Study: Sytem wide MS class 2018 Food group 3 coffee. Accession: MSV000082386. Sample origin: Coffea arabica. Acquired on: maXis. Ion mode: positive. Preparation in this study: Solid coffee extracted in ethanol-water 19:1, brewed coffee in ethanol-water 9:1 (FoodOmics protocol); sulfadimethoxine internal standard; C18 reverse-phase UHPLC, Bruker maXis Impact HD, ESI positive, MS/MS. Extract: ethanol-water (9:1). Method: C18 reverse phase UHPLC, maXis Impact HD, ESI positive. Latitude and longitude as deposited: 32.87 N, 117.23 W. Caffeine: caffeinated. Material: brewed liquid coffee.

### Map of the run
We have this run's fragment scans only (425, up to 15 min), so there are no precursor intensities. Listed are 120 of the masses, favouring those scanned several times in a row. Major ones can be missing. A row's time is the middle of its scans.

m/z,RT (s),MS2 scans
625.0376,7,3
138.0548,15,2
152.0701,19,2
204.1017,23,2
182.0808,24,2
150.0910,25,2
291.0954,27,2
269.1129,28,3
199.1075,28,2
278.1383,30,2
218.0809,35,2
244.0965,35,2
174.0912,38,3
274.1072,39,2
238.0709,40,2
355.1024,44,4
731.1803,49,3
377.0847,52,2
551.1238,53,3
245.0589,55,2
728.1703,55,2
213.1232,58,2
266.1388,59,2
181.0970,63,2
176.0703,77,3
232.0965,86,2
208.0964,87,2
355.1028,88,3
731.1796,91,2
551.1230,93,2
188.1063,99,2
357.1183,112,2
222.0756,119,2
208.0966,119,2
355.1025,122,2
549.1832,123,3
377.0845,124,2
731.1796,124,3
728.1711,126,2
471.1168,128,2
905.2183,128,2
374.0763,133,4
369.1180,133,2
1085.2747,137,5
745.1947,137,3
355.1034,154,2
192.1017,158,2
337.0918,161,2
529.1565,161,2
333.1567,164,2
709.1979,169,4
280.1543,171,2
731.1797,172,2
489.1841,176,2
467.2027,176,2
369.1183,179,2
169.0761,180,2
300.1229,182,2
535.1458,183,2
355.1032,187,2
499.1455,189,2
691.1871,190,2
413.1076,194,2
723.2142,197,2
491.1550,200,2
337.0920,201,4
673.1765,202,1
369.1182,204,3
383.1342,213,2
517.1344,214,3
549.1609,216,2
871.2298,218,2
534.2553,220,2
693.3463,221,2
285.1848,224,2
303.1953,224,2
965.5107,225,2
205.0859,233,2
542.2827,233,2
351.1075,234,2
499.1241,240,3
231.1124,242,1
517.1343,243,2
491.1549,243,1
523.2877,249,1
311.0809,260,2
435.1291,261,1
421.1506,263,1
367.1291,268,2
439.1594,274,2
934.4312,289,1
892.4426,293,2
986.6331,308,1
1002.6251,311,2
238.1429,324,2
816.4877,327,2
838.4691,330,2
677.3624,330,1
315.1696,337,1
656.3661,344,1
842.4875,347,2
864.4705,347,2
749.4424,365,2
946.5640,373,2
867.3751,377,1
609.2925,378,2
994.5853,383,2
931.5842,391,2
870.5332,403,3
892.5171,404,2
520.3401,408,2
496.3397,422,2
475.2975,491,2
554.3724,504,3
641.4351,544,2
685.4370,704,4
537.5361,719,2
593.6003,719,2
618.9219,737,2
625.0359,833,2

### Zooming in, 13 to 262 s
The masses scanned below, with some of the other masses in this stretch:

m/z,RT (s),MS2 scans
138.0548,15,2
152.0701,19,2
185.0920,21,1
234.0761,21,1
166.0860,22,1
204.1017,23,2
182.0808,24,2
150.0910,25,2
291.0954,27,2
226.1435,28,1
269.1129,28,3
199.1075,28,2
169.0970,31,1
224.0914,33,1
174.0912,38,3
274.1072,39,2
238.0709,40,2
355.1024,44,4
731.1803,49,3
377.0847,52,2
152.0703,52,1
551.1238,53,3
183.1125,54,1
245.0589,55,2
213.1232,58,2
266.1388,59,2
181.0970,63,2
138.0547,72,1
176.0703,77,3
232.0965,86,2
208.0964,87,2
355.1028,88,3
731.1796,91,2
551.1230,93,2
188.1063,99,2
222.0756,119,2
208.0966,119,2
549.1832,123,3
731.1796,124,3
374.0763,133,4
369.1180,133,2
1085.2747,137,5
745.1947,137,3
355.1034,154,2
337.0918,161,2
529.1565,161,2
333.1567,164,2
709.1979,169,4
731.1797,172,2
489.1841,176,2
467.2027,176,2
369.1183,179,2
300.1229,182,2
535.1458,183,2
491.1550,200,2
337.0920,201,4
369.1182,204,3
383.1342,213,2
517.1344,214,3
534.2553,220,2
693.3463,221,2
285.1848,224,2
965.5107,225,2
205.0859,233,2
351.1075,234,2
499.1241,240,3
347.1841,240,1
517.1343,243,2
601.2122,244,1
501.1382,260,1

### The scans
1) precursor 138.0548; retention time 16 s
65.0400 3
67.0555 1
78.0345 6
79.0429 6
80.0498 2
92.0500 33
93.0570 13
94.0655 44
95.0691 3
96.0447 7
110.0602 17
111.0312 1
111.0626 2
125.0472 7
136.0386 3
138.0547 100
Composition C7H8NO2+; not identified further.
Peak assignments: 78.0345: C5H4N+; 92.0500: C6H6N+; 93.0570: C6H7N+•; 94.0655: C6H8N+; 96.0447: C5H6NO+; 110.0602: C6H8NO+; 125.0472: C6H7NO2+•; 138.0547: C7H8NO2+ (precursor)

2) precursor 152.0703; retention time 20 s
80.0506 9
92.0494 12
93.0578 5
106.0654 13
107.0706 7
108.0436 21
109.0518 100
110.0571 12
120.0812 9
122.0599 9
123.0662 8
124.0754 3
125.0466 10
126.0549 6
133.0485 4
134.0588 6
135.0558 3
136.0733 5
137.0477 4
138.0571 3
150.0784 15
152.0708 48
Composition C8H10NO2+; not identified further.
Peak assignments: 92.0494: C6H6N+; 106.0654: C7H8N+; 108.0436: C6H6NO+; 109.0518: C6H7NO+•; 122.0599: C7H8NO+; 125.0466: C6H7NO2+•; 126.0549: C6H8NO2+; 152.0708: C8H10NO2+ (precursor)

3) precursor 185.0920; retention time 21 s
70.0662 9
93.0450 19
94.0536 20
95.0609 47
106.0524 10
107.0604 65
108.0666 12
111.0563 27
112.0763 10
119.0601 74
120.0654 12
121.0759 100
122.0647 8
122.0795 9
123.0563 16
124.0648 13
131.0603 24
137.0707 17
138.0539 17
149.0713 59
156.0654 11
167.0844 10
Likely formula C8H12N2O3 ([M+H]+, ion C8H13N2O3+). Class: Diazines.
Candidates for C8H12N2O3 [M+H]+, with the chance of each: 4-pyrazin-2-ylbutane-1,2,3-triol, OCC(O)C(O)Cc1cnccn1 (0.49); 3-[3-(hydroxymethyl)pyrazin-2-yl]propane-1,2-diol, OCc1nccnc1CC(O)CO (0.04); none of these (0.47)
Peak assignments: 93.0450: C5H5N2+; 95.0609: C5H7N2+; 107.0604: C6H7N2+; 112.0763: C6H10NO+; 119.0601: C7H7N2+; 121.0759: C7H9N2+; 131.0603: C8H7N2+; 137.0707: C7H9N2O+; 138.0539: C7H8NO2+; 149.0713: C8H9N2O+; 156.0654: C7H10NO3+

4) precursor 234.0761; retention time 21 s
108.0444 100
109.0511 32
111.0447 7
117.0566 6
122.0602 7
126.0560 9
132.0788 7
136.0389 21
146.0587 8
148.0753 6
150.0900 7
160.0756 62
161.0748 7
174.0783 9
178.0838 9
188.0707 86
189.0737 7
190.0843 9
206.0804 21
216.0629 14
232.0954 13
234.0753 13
Composition C12H12NO4+; not identified further.
Peak assignments: 108.0444: C6H6NO+; 109.0511: C6H7NO+•; 111.0447: C6H7O2+; 122.0602: C7H8NO+; 136.0389: C7H6NO2+; 148.0753: C9H10NO+; 160.0756: C10H10NO+; 188.0707: C11H10NO2+; 206.0804: C11H12NO3+; 234.0753: C12H12NO4+ (precursor)

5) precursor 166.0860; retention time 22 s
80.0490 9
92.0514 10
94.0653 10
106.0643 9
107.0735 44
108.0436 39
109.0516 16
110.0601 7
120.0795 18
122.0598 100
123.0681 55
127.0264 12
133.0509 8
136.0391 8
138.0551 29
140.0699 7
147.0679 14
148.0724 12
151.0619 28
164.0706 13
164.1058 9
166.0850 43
Likely formula C9H11NO2 ([M+H]+, ion C9H12NO2+).
Peak assignments: 80.0490: C5H6N+; 94.0653: C6H8N+; 106.0643: C7H8N+; 107.0735: C7H9N+•; 108.0436: C6H6NO+; 109.0516: C6H7NO+•; 110.0601: C6H8NO+; 122.0598: C7H8NO+; 123.0681: C7H9NO+•; 136.0391: C7H6NO2+; 138.0551: C7H8NO2+; 140.0699: C7H10NO2+; 147.0679: C9H9NO+•; 151.0619: C8H9NO2+•; 166.0850: C9H12NO2+ (precursor)

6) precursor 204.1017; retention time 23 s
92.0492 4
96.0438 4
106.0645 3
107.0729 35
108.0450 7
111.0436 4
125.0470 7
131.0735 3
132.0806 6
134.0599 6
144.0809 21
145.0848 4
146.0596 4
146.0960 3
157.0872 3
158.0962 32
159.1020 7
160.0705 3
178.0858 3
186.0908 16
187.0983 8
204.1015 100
Composition C12H14NO2+; not identified further.
Candidates for C12H13NO2 [M+H]+, with the chance of each: Cc1ccc(Cc2ccc(CO)o2)cn1 (in silico) (0.11); none of these (0.89)
Peak assignments: 92.0492: C6H6N+; 96.0438: C5H6NO+; 106.0645: C7H8N+; 107.0729: C7H9N+•; 108.0450: C6H6NO+; 111.0436: C6H7O2+; 125.0470: C6H7NO2+•; 132.0806: C9H10N+; 134.0599: C8H8NO+; 144.0809: C10H10N+; 146.0596: C9H8NO+; 146.0960: C10H12N+; 158.0962: C11H12N+; 178.0858: C10H12NO2+; 186.0908: C12H12NO+; 187.0983: C12H13NO+•; 204.1015: C12H14NO2+ (precursor)

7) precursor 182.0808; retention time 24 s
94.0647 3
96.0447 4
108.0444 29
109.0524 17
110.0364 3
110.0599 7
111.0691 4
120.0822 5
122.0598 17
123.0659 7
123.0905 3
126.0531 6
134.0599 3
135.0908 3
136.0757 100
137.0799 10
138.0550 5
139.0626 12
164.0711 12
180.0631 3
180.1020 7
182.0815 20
Likely formula C9H11NO3 ([M+H]+, ion C9H12NO3+).
Peak assignments: 108.0444: C6H6NO+; 109.0524: C6H7NO+•; 110.0599: C6H8NO+; 122.0598: C7H8NO+; 136.0757: C8H10NO+; 138.0550: C7H8NO2+; 139.0626: C7H9NO2+•; 164.0711: C9H10NO2+; 182.0815: C9H12NO3+ (precursor)

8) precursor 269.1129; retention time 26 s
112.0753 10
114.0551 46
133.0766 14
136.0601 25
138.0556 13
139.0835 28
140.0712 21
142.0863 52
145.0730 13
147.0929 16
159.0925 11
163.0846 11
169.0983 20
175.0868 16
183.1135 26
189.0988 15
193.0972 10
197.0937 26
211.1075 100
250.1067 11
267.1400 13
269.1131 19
Tentative composition C12H17N2O5+.
Peak assignments: 112.0753: C6H10NO+; 114.0551: C5H8NO2+; 133.0766: C8H9N2+; 136.0601: C4H10NO4+; 138.0556: C7H8NO2+; 140.0712: C7H10NO2+; 142.0863: C7H12NO2+; 175.0868: C10H11N2O+; 183.1135: C9H15N2O2+; 193.0972: C10H13N2O2+; 211.1075: C10H15N2O3+; 269.1131: C12H17N2O5+ (precursor)

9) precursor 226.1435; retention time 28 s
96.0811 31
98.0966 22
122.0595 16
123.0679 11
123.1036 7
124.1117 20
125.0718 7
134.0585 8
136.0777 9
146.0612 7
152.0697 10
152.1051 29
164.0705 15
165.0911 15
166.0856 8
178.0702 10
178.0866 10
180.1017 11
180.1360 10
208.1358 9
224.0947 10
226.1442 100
Composition C12H20NO3+; not identified further.
Peak assignments: 96.0811: C6H10N+; 98.0966: C6H12N+; 122.0595: C7H8NO+; 123.0679: C7H9NO+•; 124.1117: C8H14N+; 152.0697: C8H10NO2+; 164.0705: C9H10NO2+; 165.0911: C10H13O2+; 166.0856: C9H12NO2+; 178.0866: C10H12NO2+; 180.1017: C10H14NO2+; 226.1442: C12H20NO3+ (precursor)

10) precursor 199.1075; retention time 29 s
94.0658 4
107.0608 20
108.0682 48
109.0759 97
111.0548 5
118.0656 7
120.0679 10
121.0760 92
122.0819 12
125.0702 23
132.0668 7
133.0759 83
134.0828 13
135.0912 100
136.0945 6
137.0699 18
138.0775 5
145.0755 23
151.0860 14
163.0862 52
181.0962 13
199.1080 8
Likely formula C9H14N2O3 ([M+H]+, ion C9H15N2O3+).
Candidates for C9H14N2O3 [M+H]+, with the chance of each: 2-Methyl-3-(2',3',4'-trihydroxybutyl)pyrazine, Cc1nccnc1CC(O)C(O)CO (0.36); 4-(6-methylpyrazin-2-yl)butane-1,2,3-triol, Cc1cncc(CC(O)C(O)CO)n1 (0.17); none of these (0.47)
Peak assignments: 94.0658: C6H8N+; 107.0608: C6H7N2+; 108.0682: C6H8N2+•; 109.0759: C6H9N2+; 111.0548: C5H7N2O+; 118.0656: C8H8N+; 120.0679: C7H8N2+•; 121.0760: C7H9N2+; 125.0702: C6H9N2O+; 133.0759: C8H9N2+; 134.0828: C8H10N2+•; 135.0912: C8H11N2+; 137.0699: C7H9N2O+; 145.0755: C9H9N2+; 151.0860: C8H11N2O+; 163.0862: C9H11N2O+; 181.0962: C9H13N2O2+; 199.1080: C9H15N2O3+ (precursor)

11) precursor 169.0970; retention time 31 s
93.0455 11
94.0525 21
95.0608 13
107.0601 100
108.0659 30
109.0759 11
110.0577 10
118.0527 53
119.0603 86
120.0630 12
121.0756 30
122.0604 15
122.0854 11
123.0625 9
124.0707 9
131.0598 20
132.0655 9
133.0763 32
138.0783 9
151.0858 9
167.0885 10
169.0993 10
Likely formula C8H12N2O2 ([M+H]+, ion C8H13N2O2+).
Candidates for C8H12N2O2 [M+H]+, with the chance of each: 2-[3-(2-hydroxyethyl)pyrazin-2-yl]ethanol, OCCc1nccnc1CCO (0.32); none of these (0.68)
Peak assignments: 93.0455: C5H5N2+; 94.0525: C5H6N2+•; 95.0608: C5H7N2+; 107.0601: C6H7N2+; 109.0759: C6H9N2+; 118.0527: C7H6N2+•; 119.0603: C7H7N2+; 121.0756: C7H9N2+; 122.0604: C7H8NO+; 133.0763: C8H9N2+; 151.0858: C8H11N2O+

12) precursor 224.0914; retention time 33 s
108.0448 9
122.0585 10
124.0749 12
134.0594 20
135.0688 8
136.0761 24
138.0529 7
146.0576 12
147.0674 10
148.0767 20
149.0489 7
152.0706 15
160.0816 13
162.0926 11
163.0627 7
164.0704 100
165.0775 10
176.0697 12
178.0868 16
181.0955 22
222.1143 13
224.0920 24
Composition C11H14NO4+; not identified further.
Peak assignments: 108.0448: C6H6NO+; 124.0749: C7H10NO+; 134.0594: C8H8NO+; 136.0761: C8H10NO+; 147.0674: C9H9NO+•; 152.0706: C8H10NO2+; 164.0704: C9H10NO2+; 176.0697: C10H10NO2+; 178.0868: C10H12NO2+; 224.0920: C11H14NO4+ (precursor)

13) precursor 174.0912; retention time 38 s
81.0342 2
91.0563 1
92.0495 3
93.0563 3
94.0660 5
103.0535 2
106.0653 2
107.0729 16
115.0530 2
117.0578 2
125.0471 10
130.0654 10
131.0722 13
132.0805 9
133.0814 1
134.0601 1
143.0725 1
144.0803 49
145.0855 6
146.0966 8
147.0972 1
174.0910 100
Composition C11H12NO+; not identified further.
Peak assignments: 92.0495: C6H6N+; 107.0729: C7H9N+•; 130.0654: C9H8N+; 131.0722: C9H9N+•; 132.0805: C9H10N+; 144.0803: C10H10N+; 146.0966: C10H12N+; 174.0910: C11H12NO+ (precursor)

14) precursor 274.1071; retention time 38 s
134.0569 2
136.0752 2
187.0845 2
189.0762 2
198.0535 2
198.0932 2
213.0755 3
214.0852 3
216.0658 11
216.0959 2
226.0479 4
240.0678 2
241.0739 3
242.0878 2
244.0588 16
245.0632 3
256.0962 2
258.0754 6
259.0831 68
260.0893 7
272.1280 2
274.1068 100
Likely formula C15H15NO4 ([M+H]+, ion C15H16NO4+).
Peak assignments: 216.0658: C12H10NO3+; 244.0588: C13H10NO4+; 258.0754: C14H12NO4+; 259.0831: C14H13NO4+•; 274.1068: C15H16NO4+ (precursor)

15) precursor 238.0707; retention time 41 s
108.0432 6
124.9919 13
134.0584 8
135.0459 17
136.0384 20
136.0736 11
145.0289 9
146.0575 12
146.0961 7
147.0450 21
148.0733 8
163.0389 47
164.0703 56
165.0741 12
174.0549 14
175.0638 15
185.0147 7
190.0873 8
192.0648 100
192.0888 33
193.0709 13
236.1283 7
Likely formula C11H11NO5 ([M+H]+, ion C11H12NO5+).
Peak assignments: 136.0384: C7H6NO2+; 145.0289: C9H5O2+; 164.0703: C9H10NO2+; 174.0549: C10H8NO2+; 192.0648: C10H10NO3+

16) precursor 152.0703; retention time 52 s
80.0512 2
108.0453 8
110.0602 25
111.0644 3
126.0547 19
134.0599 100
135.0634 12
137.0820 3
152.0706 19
Likely formula C8H9NO2 ([M+H]+, ion C8H10NO2+).
Peak assignments: 110.0602: C6H8NO+; 126.0547: C6H8NO2+; 134.0599: C8H8NO+; 152.0706: C8H10NO2+ (precursor)

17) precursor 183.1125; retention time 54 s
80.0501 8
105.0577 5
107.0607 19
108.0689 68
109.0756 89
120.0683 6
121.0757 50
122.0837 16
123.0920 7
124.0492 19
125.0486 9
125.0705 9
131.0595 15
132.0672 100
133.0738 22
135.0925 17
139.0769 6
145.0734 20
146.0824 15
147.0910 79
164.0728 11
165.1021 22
Likely formula C9H14N2O2 ([M+H]+, ion C9H15N2O2+). Class: Diazines.
Peak assignments: 80.0501: C5H6N+; 107.0607: C6H7N2+; 108.0689: C6H8N2+•; 109.0756: C6H9N2+; 121.0757: C7H9N2+; 122.0837: C7H10N2+•; 123.0920: C7H11N2+; 125.0705: C6H9N2O+; 131.0595: C8H7N2+; 132.0672: C8H8N2+•; 135.0925: C8H11N2+; 147.0910: C9H11N2+; 165.1021: C9H13N2O+

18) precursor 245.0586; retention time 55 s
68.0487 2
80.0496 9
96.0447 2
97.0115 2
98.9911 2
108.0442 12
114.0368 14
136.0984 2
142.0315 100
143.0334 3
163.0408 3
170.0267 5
Likely formula C9H12N2O4S ([M+H]+, ion C9H13N2O4S+). Class: Carboxylic acids and derivatives.
Candidates for C9H12N2O4S [M+H]+, with the chance of each: O=C(O)CNC(=O)C1CSC2CCC(=O)N21 (in silico) (0.10); O=C(O)CNC(=O)C12CCC(=O)N1CCS2 (in silico) (0.05); none of these (0.85)
Peak assignments: 80.0496: C5H6N+; 108.0442: C6H6NO+; 114.0368: C5H8NS+; 142.0315: C6H8NOS+; 170.0267: C7H8NO2S+

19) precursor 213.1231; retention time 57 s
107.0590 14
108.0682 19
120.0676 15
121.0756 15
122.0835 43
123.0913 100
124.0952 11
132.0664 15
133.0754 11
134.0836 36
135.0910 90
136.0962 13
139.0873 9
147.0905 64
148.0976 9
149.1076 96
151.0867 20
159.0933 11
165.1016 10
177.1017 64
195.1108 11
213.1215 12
Likely formula C10H16N2O3 ([M+H]+, ion C10H17N2O3+).
Candidates for C10H16N2O3 [M+H]+, with the chance of each: 4-(5,6-dimethylpyrazin-2-yl)butane-1,2,3-triol, Cc1ncc(CC(O)C(O)CO)nc1C (0.13); Cc1cnc(C)c(CC(O)C(O)CO)n1 (in silico) (0.06); Cc1cnc(CC(O)C(O)CO)c(C)n1 (in silico) (0.03); none of these (0.78)
Peak assignments: 108.0682: C6H8N2+•; 120.0676: C7H8N2+•; 121.0756: C7H9N2+; 122.0835: C7H10N2+•; 123.0913: C7H11N2+; 133.0754: C8H9N2+; 134.0836: C8H10N2+•; 135.0910: C8H11N2+; 139.0873: C7H11N2O+; 147.0905: C9H11N2+; 148.0976: C6H14NO3+; 149.1076: C9H13N2+; 151.0867: C8H11N2O+; 165.1016: C9H13N2O+; 177.1017: C10H13N2O+; 213.1215: C10H17N2O3+ (precursor)

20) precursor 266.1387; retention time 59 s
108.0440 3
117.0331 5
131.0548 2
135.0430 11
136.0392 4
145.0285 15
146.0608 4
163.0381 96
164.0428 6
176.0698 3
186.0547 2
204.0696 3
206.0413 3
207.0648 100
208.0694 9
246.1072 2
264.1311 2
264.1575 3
[M]+ of C14H20NO4. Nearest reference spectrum Caffeoylcholine, C[N+](C)(C)CCOC(=O)C=Cc1ccc(O)c(O)c1; the fit is partial, so an isomer is as likely.
Peak assignments: 117.0331: C8H5O+; 135.0430: C8H7O2+; 145.0285: C9H5O2+; 207.0648: C11H11O4+

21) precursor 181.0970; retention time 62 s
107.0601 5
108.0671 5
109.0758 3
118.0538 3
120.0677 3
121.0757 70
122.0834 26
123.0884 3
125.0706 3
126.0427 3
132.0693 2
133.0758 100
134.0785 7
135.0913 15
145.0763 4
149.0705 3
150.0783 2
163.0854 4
Composition C9H13N2O2+; not identified further.
Peak assignments: 107.0601: C6H7N2+; 121.0757: C7H9N2+; 122.0834: C7H10N2+•; 133.0758: C8H9N2+; 135.0913: C8H11N2+; 163.0854: C9H11N2O+

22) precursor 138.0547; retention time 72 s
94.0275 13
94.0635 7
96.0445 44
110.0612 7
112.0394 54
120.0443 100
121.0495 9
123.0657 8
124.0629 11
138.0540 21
Composition C7H8NO2+; not identified further.
Peak assignments: 96.0445: C5H6NO+; 112.0394: C5H6NO2+; 120.0443: C7H6NO+; 138.0540: C7H8NO2+ (precursor)

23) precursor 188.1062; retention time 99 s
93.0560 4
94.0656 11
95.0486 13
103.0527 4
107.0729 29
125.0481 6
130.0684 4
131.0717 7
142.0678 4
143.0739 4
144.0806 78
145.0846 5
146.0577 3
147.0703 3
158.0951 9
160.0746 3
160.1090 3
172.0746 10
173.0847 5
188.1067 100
Mass differences fit CH2O to 158.0951. Ranked ion formulas (unconfirmed): C12H14NO+ 0.78. Top candidate: [M+H]+ of C12H13NO. Under C12H14NO+: fragment formulas: 172.0746 C11H10NO+, 160.0746 C10H10NO+, 144.0806 C10H10N+, 95.0486 C6H7O+, 94.0656 C6H8N+. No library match.

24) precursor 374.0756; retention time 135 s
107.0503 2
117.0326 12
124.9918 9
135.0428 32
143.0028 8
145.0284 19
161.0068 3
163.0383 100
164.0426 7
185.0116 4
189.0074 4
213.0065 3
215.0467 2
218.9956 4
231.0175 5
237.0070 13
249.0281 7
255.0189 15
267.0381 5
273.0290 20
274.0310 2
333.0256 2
No formula scored well. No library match.

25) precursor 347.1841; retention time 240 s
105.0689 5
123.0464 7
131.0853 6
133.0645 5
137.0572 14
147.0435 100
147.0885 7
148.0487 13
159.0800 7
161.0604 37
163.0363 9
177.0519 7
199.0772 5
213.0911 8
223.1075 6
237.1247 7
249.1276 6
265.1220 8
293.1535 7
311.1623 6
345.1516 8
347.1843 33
Tentative composition C20H27O5+.
Candidates for C20H26O5 [M+H]+, with the chance of each: CC12CCC3c4cc(O)c(O)cc4CCC3C1CCC2(O)CC(=O)O (0.15); C=C(C)C(=O)OCCCCCCOc1ccc(C=CC(=O)OC)cc1 (0.04); none of these (0.81)
Peak assignments: 105.0689: C8H9+; 131.0853: C10H11+; 133.0645: C9H9O+; 147.0435: C9H7O2+; 159.0800: C11H11O+; 161.0604: C10H9O2+; 213.0911: C14H13O2+; 249.1276: C18H17O+; 265.1220: C18H17O2+; 293.1535: C20H21O2+; 311.1623: C20H23O3+; 347.1843: C20H27O5+ (precursor)

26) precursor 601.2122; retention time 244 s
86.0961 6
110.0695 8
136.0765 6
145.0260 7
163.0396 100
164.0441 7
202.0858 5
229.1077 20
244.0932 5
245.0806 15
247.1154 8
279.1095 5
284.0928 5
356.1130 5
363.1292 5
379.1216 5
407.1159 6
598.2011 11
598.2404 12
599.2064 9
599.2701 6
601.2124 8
Tentative composition C27H37O15+.
Peak assignments: 229.1077: C11H17O5+; 245.0806: C14H13O4+; 363.1292: C15H23O10+; 379.1216: C15H23O11+; 407.1159: C16H23O12+; 601.2124: C27H37O15+ (precursor)

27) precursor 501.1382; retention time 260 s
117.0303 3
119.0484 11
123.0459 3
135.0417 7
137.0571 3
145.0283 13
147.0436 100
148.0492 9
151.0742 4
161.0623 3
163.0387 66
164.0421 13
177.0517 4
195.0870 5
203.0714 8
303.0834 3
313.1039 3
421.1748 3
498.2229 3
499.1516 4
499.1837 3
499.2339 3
Likely formula C25H24O11 ([M+H]+, ion C25H25O11+). A better scan would help confirm this.
Candidates for C25H24O11 [M+H]+, with the chance of each: O=CC1(O)CC(OC(=O)C=Cc2ccc(O)c(O)c2)C(O)C(OC(=O)C=Cc2ccc(O)c(O)c2)C1 (0.06); O=C(C=Cc1ccc(O)c(O)c1)OC1CC(O)(C(=O)O)CC(O)C1OC(=O)C=Cc1ccc(O)cc1 (0.04); O=CC1(O)CC(O)C(OC(=O)C=Cc2ccc(O)c(O)c2)C(OC(=O)C=Cc2ccc(O)c(O)c2)C1 (0.04); none of these (0.86)
Peak assignments: 119.0484: C8H7O+; 145.0283: C9H5O2+; 147.0436: C9H7O2+; 151.0742: C9H11O2+; 195.0870: C7H15O6+

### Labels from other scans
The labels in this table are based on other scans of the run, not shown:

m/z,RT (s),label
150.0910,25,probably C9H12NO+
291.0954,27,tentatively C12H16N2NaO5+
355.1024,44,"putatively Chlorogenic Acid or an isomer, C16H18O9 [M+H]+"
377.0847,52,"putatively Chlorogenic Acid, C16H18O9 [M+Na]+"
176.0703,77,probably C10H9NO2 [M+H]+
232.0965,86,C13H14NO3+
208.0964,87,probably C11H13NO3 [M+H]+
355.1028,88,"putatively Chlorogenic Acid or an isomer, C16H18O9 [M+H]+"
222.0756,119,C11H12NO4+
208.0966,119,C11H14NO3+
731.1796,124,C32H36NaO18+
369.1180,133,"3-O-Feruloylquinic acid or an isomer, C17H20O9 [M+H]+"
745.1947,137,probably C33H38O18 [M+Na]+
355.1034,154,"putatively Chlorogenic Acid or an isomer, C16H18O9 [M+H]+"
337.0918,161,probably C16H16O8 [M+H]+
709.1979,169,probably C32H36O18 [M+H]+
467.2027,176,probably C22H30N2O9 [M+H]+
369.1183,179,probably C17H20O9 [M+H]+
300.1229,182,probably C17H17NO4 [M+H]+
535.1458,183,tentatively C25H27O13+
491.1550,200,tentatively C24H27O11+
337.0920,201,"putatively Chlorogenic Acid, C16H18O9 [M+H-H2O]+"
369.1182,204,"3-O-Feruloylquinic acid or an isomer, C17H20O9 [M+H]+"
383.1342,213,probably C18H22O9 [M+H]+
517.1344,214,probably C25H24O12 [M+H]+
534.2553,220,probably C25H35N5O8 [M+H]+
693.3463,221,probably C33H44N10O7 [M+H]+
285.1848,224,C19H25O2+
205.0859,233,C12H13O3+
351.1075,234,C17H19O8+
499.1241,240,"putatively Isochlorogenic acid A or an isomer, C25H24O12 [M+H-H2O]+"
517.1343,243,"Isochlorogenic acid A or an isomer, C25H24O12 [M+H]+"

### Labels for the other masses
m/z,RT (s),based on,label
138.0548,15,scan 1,C7H8NO2+
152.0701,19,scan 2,C8H10NO2+
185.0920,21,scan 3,probably C8H12N2O3 [M+H]+
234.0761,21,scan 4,C12H12NO4+
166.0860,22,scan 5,probably C9H11NO2 [M+H]+
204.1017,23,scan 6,C12H14NO2+
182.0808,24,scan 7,probably C9H11NO3 [M+H]+
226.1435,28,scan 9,C12H20NO3+
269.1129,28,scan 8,tentatively C12H17N2O5+
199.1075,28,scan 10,probably C9H14N2O3 [M+H]+
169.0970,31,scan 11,probably C8H12N2O2 [M+H]+
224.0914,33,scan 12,C11H14NO4+
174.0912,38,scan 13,C11H12NO+
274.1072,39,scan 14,probably C15H15NO4 [M+H]+
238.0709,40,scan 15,probably C11H11NO5 [M+H]+
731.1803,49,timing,probably [2M+Na]+ of the molecule that gives 377.0847 (putatively Chlorogenic Acid)
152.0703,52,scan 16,probably C8H9NO2 [M+H]+
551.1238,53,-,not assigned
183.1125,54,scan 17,probably C9H14N2O2 [M+H]+
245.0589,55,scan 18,probably C9H12N2O4S [M+H]+
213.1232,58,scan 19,probably C10H16N2O3 [M+H]+
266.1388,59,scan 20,"tentatively Caffeoylcholine or an isomer, C14H20NO4 [M]+"
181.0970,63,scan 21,C9H13N2O2+
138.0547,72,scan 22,C7H8NO2+
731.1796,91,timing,probably [2M+Na]+ of the molecule that gives 355.1028 (putatively Chlorogenic Acid or an isomer)
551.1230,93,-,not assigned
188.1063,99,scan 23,not assigned
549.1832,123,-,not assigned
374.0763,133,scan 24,not assigned
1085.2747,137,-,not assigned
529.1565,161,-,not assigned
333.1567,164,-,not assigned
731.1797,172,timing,probably [M+Na]+ of the molecule that gives 709.1979 (C32H36O18)
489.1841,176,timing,probably [M+Na]+ of the molecule that gives 467.2027 (C22H30N2O9)
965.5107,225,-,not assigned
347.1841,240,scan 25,tentatively C20H27O5+
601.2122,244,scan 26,tentatively C27H37O15+
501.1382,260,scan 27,probably C25H24O11 [M+H]+

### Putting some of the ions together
- At 52 s, 2 masses probably come from one molecule, putatively Chlorogenic Acid (C16H18O9): 377.0847 [M+Na]+ and 731.1803 [2M+Na]+.
- At 88 s, 2 masses probably come from one molecule, putatively Chlorogenic Acid or an isomer (C16H18O9): 355.1028 [M+H]+ and 731.1796 [2M+Na]+.
- At 169 s, 2 masses probably come from one molecule, C32H36O18: 709.1979 [M+H]+ and 731.1797 [M+Na]+.
- At 176 s, 2 masses probably come from one molecule, C22H30N2O9: 467.2027 [M+H]+ and 489.1841 [M+Na]+.